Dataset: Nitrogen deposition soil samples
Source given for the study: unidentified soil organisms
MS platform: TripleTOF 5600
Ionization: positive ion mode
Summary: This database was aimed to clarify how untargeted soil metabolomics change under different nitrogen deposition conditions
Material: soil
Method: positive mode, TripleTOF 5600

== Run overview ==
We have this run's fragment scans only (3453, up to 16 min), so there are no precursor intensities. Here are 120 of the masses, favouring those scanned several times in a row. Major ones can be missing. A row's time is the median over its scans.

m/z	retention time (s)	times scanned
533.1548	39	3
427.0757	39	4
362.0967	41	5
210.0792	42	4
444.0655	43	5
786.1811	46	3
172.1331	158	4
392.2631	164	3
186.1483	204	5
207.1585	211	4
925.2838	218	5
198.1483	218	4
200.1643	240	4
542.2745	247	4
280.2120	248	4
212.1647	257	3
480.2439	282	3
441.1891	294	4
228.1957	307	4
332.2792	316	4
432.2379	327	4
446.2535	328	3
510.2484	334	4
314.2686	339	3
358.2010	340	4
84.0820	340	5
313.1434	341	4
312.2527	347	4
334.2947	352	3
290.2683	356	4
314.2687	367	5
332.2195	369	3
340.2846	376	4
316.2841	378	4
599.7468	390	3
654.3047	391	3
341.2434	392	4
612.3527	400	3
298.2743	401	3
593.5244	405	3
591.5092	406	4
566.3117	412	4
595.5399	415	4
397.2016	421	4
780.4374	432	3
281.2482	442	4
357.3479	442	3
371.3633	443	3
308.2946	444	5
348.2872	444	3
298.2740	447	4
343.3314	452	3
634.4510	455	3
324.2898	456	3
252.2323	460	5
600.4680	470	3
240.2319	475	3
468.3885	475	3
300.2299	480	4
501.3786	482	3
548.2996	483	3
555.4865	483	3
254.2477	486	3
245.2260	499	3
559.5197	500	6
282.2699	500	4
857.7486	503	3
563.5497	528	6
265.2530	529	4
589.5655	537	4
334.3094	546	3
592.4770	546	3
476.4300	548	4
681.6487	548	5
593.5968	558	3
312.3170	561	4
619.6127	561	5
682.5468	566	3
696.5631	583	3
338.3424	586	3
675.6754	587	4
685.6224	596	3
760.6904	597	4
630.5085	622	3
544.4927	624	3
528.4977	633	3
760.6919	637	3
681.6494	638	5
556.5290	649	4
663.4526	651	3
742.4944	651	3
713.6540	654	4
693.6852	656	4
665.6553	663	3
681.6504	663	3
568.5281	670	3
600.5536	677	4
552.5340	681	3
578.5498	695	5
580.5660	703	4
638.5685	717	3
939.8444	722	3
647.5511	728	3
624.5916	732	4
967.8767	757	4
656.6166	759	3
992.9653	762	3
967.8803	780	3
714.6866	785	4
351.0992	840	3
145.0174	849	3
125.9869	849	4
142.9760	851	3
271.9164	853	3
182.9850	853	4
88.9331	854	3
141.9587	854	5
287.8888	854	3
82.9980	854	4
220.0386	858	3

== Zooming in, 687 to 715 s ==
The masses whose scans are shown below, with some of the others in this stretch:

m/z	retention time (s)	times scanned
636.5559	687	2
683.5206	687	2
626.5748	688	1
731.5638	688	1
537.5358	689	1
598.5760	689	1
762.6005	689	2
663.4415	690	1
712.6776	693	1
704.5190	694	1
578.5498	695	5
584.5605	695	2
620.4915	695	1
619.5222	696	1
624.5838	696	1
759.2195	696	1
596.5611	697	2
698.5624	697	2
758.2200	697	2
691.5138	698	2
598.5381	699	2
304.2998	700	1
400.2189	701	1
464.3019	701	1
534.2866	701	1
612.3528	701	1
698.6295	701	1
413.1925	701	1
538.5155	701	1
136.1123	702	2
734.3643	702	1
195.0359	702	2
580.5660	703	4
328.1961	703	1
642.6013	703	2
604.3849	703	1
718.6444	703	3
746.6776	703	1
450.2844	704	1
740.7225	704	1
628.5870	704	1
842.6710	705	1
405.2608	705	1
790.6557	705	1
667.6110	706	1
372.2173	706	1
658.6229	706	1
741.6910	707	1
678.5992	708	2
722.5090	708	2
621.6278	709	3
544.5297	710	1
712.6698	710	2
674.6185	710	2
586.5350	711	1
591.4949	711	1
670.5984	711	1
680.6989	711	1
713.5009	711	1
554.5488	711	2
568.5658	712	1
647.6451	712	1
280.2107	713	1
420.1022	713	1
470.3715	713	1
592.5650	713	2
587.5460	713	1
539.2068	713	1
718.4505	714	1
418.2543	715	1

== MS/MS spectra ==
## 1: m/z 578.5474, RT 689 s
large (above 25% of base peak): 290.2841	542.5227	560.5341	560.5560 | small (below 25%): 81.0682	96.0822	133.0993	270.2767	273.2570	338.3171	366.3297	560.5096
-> Ion formula probably C37H72NO3+. A better scan would help confirm this.

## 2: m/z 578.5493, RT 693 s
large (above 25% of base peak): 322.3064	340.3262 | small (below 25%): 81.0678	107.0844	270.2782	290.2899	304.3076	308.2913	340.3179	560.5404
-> Ion formula probably C37H72NO3+.

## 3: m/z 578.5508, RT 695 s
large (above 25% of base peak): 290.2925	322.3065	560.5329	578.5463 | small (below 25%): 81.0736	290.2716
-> Ion formula probably C37H72NO3+.

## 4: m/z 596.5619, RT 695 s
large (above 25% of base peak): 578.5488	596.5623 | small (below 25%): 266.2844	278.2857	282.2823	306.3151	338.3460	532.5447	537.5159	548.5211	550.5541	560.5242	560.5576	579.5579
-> Probably Cer 37:1;O3, C37H73NO4, as [M+H]+.
Assigned peaks:
  266.2844 C18H36N+
  278.2857 C19H36N+
  532.5447 C36H70NO+
  550.5541 C36H72NO2+
  578.5488 C37H72NO3+
  596.5623 precursor

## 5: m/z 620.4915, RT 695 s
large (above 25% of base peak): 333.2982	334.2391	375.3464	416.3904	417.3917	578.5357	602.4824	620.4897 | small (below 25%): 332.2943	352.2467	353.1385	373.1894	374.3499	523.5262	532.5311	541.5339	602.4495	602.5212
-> Ion formula probably C34H70NO6S+.
Possible structures for C34H69NO6S [M+H]+ (probability):
  Sulfobacin A, CC(C)CCCCCCCCCCCC(O)CC(=O)NC(CS(=O)(=O)O)C(O)CCCCCCCCCCCC(C)C 0.46
  other 0.54
Assigned peaks:
  332.2943 C22H38NO+
  333.2982 C19H41O4+
  375.3464 C22H47O4+
  416.3904 C25H54NOS+
  417.3917 C25H53O4+
  602.4824 C34H68NO5S+
  620.4897 precursor

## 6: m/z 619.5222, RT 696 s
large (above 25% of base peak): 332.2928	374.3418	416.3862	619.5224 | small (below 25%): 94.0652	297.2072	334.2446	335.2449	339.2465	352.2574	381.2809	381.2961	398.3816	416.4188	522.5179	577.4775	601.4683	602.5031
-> Ion C41H67N2O2+, likely [M+H]+ of C41H66N2O2; structure open.
Possible structures for C41H66N2O2 [M+H]+ (probability):
  CCCCCCCCCCCCCCCC(=O)N(C(=O)Nc1c(C(C)C)cccc1C(C)C)c1c(C(C)C)cccc1C(C)C (in silico) 0.16
  other 0.84
Assigned peaks:
  332.2928 C22H38NO+
  374.3418 C25H44NO+
  381.2809 C26H37O2+
  416.3862 C28H50NO+
  619.5224 precursor

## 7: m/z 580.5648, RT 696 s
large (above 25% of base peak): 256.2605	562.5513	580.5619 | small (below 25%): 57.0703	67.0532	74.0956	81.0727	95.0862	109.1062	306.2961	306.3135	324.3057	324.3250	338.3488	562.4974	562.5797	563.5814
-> Ion formula probably C37H74NO3+. A better scan would help confirm this.

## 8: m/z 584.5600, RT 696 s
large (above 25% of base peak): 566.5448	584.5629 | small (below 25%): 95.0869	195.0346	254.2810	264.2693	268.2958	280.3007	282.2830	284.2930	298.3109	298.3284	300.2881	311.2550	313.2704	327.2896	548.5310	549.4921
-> Ion formula C36H74NO4+; adduct and structure open. A better scan would help confirm this.

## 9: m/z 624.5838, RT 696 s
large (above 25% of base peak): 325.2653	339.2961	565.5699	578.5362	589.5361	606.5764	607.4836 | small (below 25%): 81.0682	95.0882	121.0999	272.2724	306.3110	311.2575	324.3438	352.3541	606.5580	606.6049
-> Ion formula probably C39H79NO2P+.

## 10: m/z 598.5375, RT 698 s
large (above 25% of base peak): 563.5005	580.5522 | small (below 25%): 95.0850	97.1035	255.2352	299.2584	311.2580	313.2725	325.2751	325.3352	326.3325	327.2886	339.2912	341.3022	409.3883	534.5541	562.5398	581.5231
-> Fragments are those of a diacylglycerol. Mass fits DG 33:1, C36H68O5, as [M+NH4]+.
Assigned peaks:
  299.2584 C18H35O3+
  311.2580 C19H35O3+
  313.2725 C19H37O3+
  325.2751 C20H37O3+
  327.2886 C20H39O3+
  339.2912 C21H39O3+
  563.5005 C36H67O4+

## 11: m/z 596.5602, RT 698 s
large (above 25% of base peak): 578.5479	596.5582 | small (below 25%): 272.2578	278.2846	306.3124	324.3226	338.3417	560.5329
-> Lipid Cer 37:1;O3 (C37H73NO4, [M+H]+); chains and positions are not fixed.
Assigned peaks:
  272.2578 C16H34NO2+
  338.3417 C22H44NO+
  578.5479 C37H72NO3+
  596.5582 precursor

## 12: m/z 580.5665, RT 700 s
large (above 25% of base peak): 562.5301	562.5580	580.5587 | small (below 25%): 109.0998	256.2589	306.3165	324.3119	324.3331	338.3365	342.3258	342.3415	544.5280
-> Tentatively the lipid Cer 37:1;O2 (C37H73NO3, [M+H]+). A better scan would help confirm this.
Assigned peaks:
  306.3165 C21H40N+
  562.5580 C37H72NO2+

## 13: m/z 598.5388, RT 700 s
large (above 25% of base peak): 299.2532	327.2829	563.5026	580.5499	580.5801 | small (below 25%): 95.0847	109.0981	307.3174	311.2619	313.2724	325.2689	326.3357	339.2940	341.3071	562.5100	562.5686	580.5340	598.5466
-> Ion formula probably C36H72NO5+. A better scan would help confirm this.

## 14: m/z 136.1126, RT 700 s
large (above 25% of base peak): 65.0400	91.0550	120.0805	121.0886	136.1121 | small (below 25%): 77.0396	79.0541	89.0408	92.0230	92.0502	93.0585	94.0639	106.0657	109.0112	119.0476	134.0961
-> Ion formula C9H14N+; adduct and structure open.
Assigned peaks:
  77.0396 C6H5+
  79.0541 C6H7+
  91.0550 C7H7+
  92.0502 C6H6N+
  106.0657 C7H8N+
  120.0805 C8H10N+
  121.0886 C8H11N+•
  136.1121 precursor

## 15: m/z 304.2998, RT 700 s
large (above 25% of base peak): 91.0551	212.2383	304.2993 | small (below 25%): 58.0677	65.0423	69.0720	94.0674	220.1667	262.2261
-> [M]+ of C21H38N: Benzododecinium, CCCCCCCCCCCC[N+](C)(C)Cc1ccccc1, or an isomer much like it. Class: Benzene and substituted derivatives.
Possible structures for C21H38N [M]+ (probability):
  Benzododecinium, CCCCCCCCCCCC[N+](C)(C)Cc1ccccc1 0.47
  other 0.53
Assigned peaks:
  91.0551 C7H7+
  212.2383 C14H30N+
  304.2993 precursor

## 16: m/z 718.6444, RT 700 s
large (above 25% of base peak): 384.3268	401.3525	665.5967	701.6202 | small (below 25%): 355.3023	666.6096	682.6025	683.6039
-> Ion C44H84N3O4+, likely [M+NH4]+ of C44H80N2O4; structure open.
Assigned peaks:
  384.3268 C26H42NO+
  401.3525 C26H45N2O+
  665.5967 C44H77N2O2+
  683.6039 C44H79N2O3+
  701.6202 C44H81N2O4+

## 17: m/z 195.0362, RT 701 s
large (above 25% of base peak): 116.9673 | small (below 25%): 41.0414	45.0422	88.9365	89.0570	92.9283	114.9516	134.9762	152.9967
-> Reads as inorganic or metal-containing ion. A better scan would help confirm this.

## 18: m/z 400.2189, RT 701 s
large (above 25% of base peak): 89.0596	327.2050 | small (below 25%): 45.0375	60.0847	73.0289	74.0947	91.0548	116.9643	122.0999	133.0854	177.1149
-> By mass alone: 91.0548 C7H7+, 89.0596 C4H9O2+, 73.0289 C3H5O2+.

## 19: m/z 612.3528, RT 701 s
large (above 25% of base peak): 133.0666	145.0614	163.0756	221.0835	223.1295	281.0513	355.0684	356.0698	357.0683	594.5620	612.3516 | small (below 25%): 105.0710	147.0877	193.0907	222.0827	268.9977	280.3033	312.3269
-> No confident match or formula.

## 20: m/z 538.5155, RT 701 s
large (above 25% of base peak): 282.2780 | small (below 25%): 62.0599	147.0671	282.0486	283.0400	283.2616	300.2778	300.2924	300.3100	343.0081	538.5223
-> Ion C34H68NO3+, likely [M+H]+ of C34H67NO3; structure open.
Possible structures for C34H67NO3 [M+H]+ (probability):
  2-(hexadecanoylamino)ethyl hexadecanoate, CCCCCCCCCCCCCCCC(=O)NCCOC(=O)CCCCCCCCCCCCCCC 0.50
  CCCCCCCCCCCCCCCC(=O)NCCCCCCCCCCCCCCCCCC(=O)O (in silico) 0.03
  other 0.47
Assigned peaks:
  62.0599 C2H8NO+
  282.2780 C18H36NO+
  283.2616 C18H35O2+
  538.5223 precursor

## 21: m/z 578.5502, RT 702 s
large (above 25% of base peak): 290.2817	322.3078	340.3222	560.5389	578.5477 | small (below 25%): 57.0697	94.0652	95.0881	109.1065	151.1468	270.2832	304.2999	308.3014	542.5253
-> Ion C37H72NO3+, likely [M+H]+ of C37H71NO3; structure open. A better scan would help confirm this.
Assigned peaks:
  94.0652 C6H8N+
  304.2999 C21H38N+
  340.3222 C21H42NO2+
  560.5389 C37H70NO2+
  578.5477 precursor

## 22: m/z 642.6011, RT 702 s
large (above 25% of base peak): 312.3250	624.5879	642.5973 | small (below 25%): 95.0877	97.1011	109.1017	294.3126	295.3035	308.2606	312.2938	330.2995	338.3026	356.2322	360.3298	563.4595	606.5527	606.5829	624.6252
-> Precursor loses H2O to 624.5879, 2 H2O to 606.5829. Tentative formulas, best first: C39H80NO5+, score 0.93. The first would be C39H79NO5 as [M+H]+. Under C39H80NO5+: peaks explained: 624.5879 C39H78NO4+, 606.5829 C39H76NO3+, 330.2995 C19H40NO3+, 312.3250 C20H42NO+, 109.1017 C8H13+, 97.1011 C7H13+.

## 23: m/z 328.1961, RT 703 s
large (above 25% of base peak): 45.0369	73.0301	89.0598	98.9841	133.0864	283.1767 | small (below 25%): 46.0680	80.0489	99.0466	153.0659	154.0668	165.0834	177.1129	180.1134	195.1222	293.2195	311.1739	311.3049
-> By mass alone: 133.0864 C6H13O3+, 89.0598 C4H9O2+, 80.0489 C5H6N+.

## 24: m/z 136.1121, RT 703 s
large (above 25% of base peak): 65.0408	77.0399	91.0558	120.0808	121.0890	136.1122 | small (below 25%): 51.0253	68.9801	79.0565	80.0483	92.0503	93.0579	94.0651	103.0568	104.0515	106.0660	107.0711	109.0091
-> By mass alone: 120.0808 C8H10N+, 106.0660 C7H8N+, 94.0651 C6H8N+, 92.0503 C6H6N+.

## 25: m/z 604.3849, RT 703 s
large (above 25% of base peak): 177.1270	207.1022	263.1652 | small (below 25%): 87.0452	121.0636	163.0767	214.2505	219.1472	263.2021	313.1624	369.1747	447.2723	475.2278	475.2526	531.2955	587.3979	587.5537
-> [M+NH4]+ of C34H50O8: Cc1cc(CCC(=O)OCCOCCOCCOC(=O)CCc2cc(C)c(O)c(C(C)(C)C)c2)cc(C(C)(C)C)c1O, or an isomer much like it.
Possible structures for C34H50O8 [M+NH4]+ (probability):
  Cc1cc(CCC(=O)OCCOCCOCCOC(=O)CCc2cc(C)c(O)c(C(C)(C)C)c2)cc(C(C)(C)C)c1O 0.40
  Cc1cc(O)c(C(C)(C)C)cc1CCC(=O)OCCOCCOCCOC(=O)CCc1cc(C(C)(C)C)c(O)cc1C 0.05
  other 0.55
Assigned peaks:
  121.0636 C8H9O+
  177.1270 C12H17O+
  207.1022 C12H15O3+
  263.1652 C16H23O3+
  531.2955 C30H43O8+

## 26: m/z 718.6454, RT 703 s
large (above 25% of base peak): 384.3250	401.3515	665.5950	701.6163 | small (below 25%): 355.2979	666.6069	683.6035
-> Ion C44H84N3O4+, likely [M+NH4]+ of C44H80N2O4; structure open.
Assigned peaks:
  384.3250 C26H42NO+
  401.3515 C26H45N2O+
  665.5950 C44H77N2O2+
  683.6035 C44H79N2O3+
  701.6163 C44H81N2O4+

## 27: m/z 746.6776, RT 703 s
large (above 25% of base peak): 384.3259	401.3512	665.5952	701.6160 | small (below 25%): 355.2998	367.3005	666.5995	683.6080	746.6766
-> Tentative formulas, best first: C44H93NO5P+, score 0.17.

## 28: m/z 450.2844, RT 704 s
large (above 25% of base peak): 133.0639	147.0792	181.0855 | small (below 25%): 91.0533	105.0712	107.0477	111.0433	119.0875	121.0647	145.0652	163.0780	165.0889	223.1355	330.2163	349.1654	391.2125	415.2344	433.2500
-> Ion C25H40NO6+, likely [M+NH4]+ of C25H36O6; structure open.
Assigned peaks:
  91.0533 C7H7+
  111.0433 C6H7O2+
  121.0647 C8H9O+
  133.0639 C9H9O+
  145.0652 C10H9O+
  147.0792 C10H11O+
  181.0855 C10H13O3+
  349.1654 C19H25O6+
  391.2125 C22H31O6+

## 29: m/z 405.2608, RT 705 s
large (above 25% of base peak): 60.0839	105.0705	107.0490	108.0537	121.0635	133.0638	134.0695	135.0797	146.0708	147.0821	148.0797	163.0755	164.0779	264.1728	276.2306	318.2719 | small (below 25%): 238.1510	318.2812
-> By mass alone: 146.0708 C8H8N3+, 105.0705 C8H9+.

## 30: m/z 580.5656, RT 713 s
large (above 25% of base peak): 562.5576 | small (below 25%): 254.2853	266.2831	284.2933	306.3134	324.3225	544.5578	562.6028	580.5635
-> Ion C37H74NO3+, likely [M+H]+ of C37H73NO3; structure open. Class: Sphingolipids.
Assigned peaks:
  254.2853 C17H36N+
  266.2831 C18H36N+
  284.2933 C18H38NO+
  562.5576 C37H72NO2+
  580.5635 precursor

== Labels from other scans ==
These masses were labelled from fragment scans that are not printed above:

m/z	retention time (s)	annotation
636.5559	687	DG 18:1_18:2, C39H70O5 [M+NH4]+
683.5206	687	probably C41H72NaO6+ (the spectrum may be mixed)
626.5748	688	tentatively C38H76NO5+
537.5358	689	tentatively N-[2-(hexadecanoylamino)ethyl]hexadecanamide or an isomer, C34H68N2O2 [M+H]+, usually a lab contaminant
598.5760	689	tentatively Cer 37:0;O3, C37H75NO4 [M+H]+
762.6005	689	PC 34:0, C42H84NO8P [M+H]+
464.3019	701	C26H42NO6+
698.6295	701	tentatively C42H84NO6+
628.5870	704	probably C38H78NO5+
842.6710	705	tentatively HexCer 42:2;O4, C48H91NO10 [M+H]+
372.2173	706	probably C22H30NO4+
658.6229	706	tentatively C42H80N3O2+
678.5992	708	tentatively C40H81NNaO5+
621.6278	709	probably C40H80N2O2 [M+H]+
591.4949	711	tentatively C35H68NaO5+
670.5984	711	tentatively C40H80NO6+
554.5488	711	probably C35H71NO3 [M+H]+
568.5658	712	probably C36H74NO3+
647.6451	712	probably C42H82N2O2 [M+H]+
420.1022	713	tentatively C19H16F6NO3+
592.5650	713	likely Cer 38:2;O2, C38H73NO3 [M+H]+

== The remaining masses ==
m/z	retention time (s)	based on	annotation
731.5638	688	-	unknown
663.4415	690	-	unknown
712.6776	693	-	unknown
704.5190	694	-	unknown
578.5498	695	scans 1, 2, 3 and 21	probably C37H71NO3 [M+H]+
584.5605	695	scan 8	probably C36H74NO4+
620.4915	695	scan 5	tentatively C34H70NO6S+
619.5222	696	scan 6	probably C41H66N2O2 [M+H]+
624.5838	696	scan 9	tentatively C39H79NO2P+
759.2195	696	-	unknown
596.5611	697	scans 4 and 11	likely Cer 37:1;O3, C37H73NO4 [M+H]+
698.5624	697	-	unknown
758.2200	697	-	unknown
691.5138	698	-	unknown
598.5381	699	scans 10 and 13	DG 33:1, C36H68O5 [M+NH4]+
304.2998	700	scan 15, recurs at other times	Benzododecinium or an isomer, C21H38N [M]+, usually a lab contaminant (perhaps background, or a peak's tail)
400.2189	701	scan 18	unknown
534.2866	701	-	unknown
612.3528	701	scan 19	unknown
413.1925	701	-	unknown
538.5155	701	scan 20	probably C34H67NO3 [M+H]+
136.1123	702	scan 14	C9H14N+
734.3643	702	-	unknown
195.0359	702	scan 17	probably an inorganic or metal-containing ion
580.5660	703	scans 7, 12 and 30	tentatively Cer 37:1;O2, C37H73NO3 [M+H]+
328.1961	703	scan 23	unknown
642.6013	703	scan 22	unknown
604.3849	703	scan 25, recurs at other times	Cc1cc(CCC(=O)OCCOCCOCCOC(=O)CCc2cc(C)c(O)c(C(C)(C)C)c2)cc(C(C)(C)C)c1O or an isomer, C34H50O8 [M+NH4]+, usually a lab contaminant (perhaps background, or a peak's tail)
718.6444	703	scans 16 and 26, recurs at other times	probably C44H80N2O4 [M+NH4]+ (perhaps background, or a peak's tail)
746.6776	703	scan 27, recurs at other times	unknown (perhaps background, or a peak's tail)
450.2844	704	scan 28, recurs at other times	probably C25H36O6 [M+NH4]+ (perhaps background, or a peak's tail)
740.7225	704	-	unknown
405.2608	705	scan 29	unknown
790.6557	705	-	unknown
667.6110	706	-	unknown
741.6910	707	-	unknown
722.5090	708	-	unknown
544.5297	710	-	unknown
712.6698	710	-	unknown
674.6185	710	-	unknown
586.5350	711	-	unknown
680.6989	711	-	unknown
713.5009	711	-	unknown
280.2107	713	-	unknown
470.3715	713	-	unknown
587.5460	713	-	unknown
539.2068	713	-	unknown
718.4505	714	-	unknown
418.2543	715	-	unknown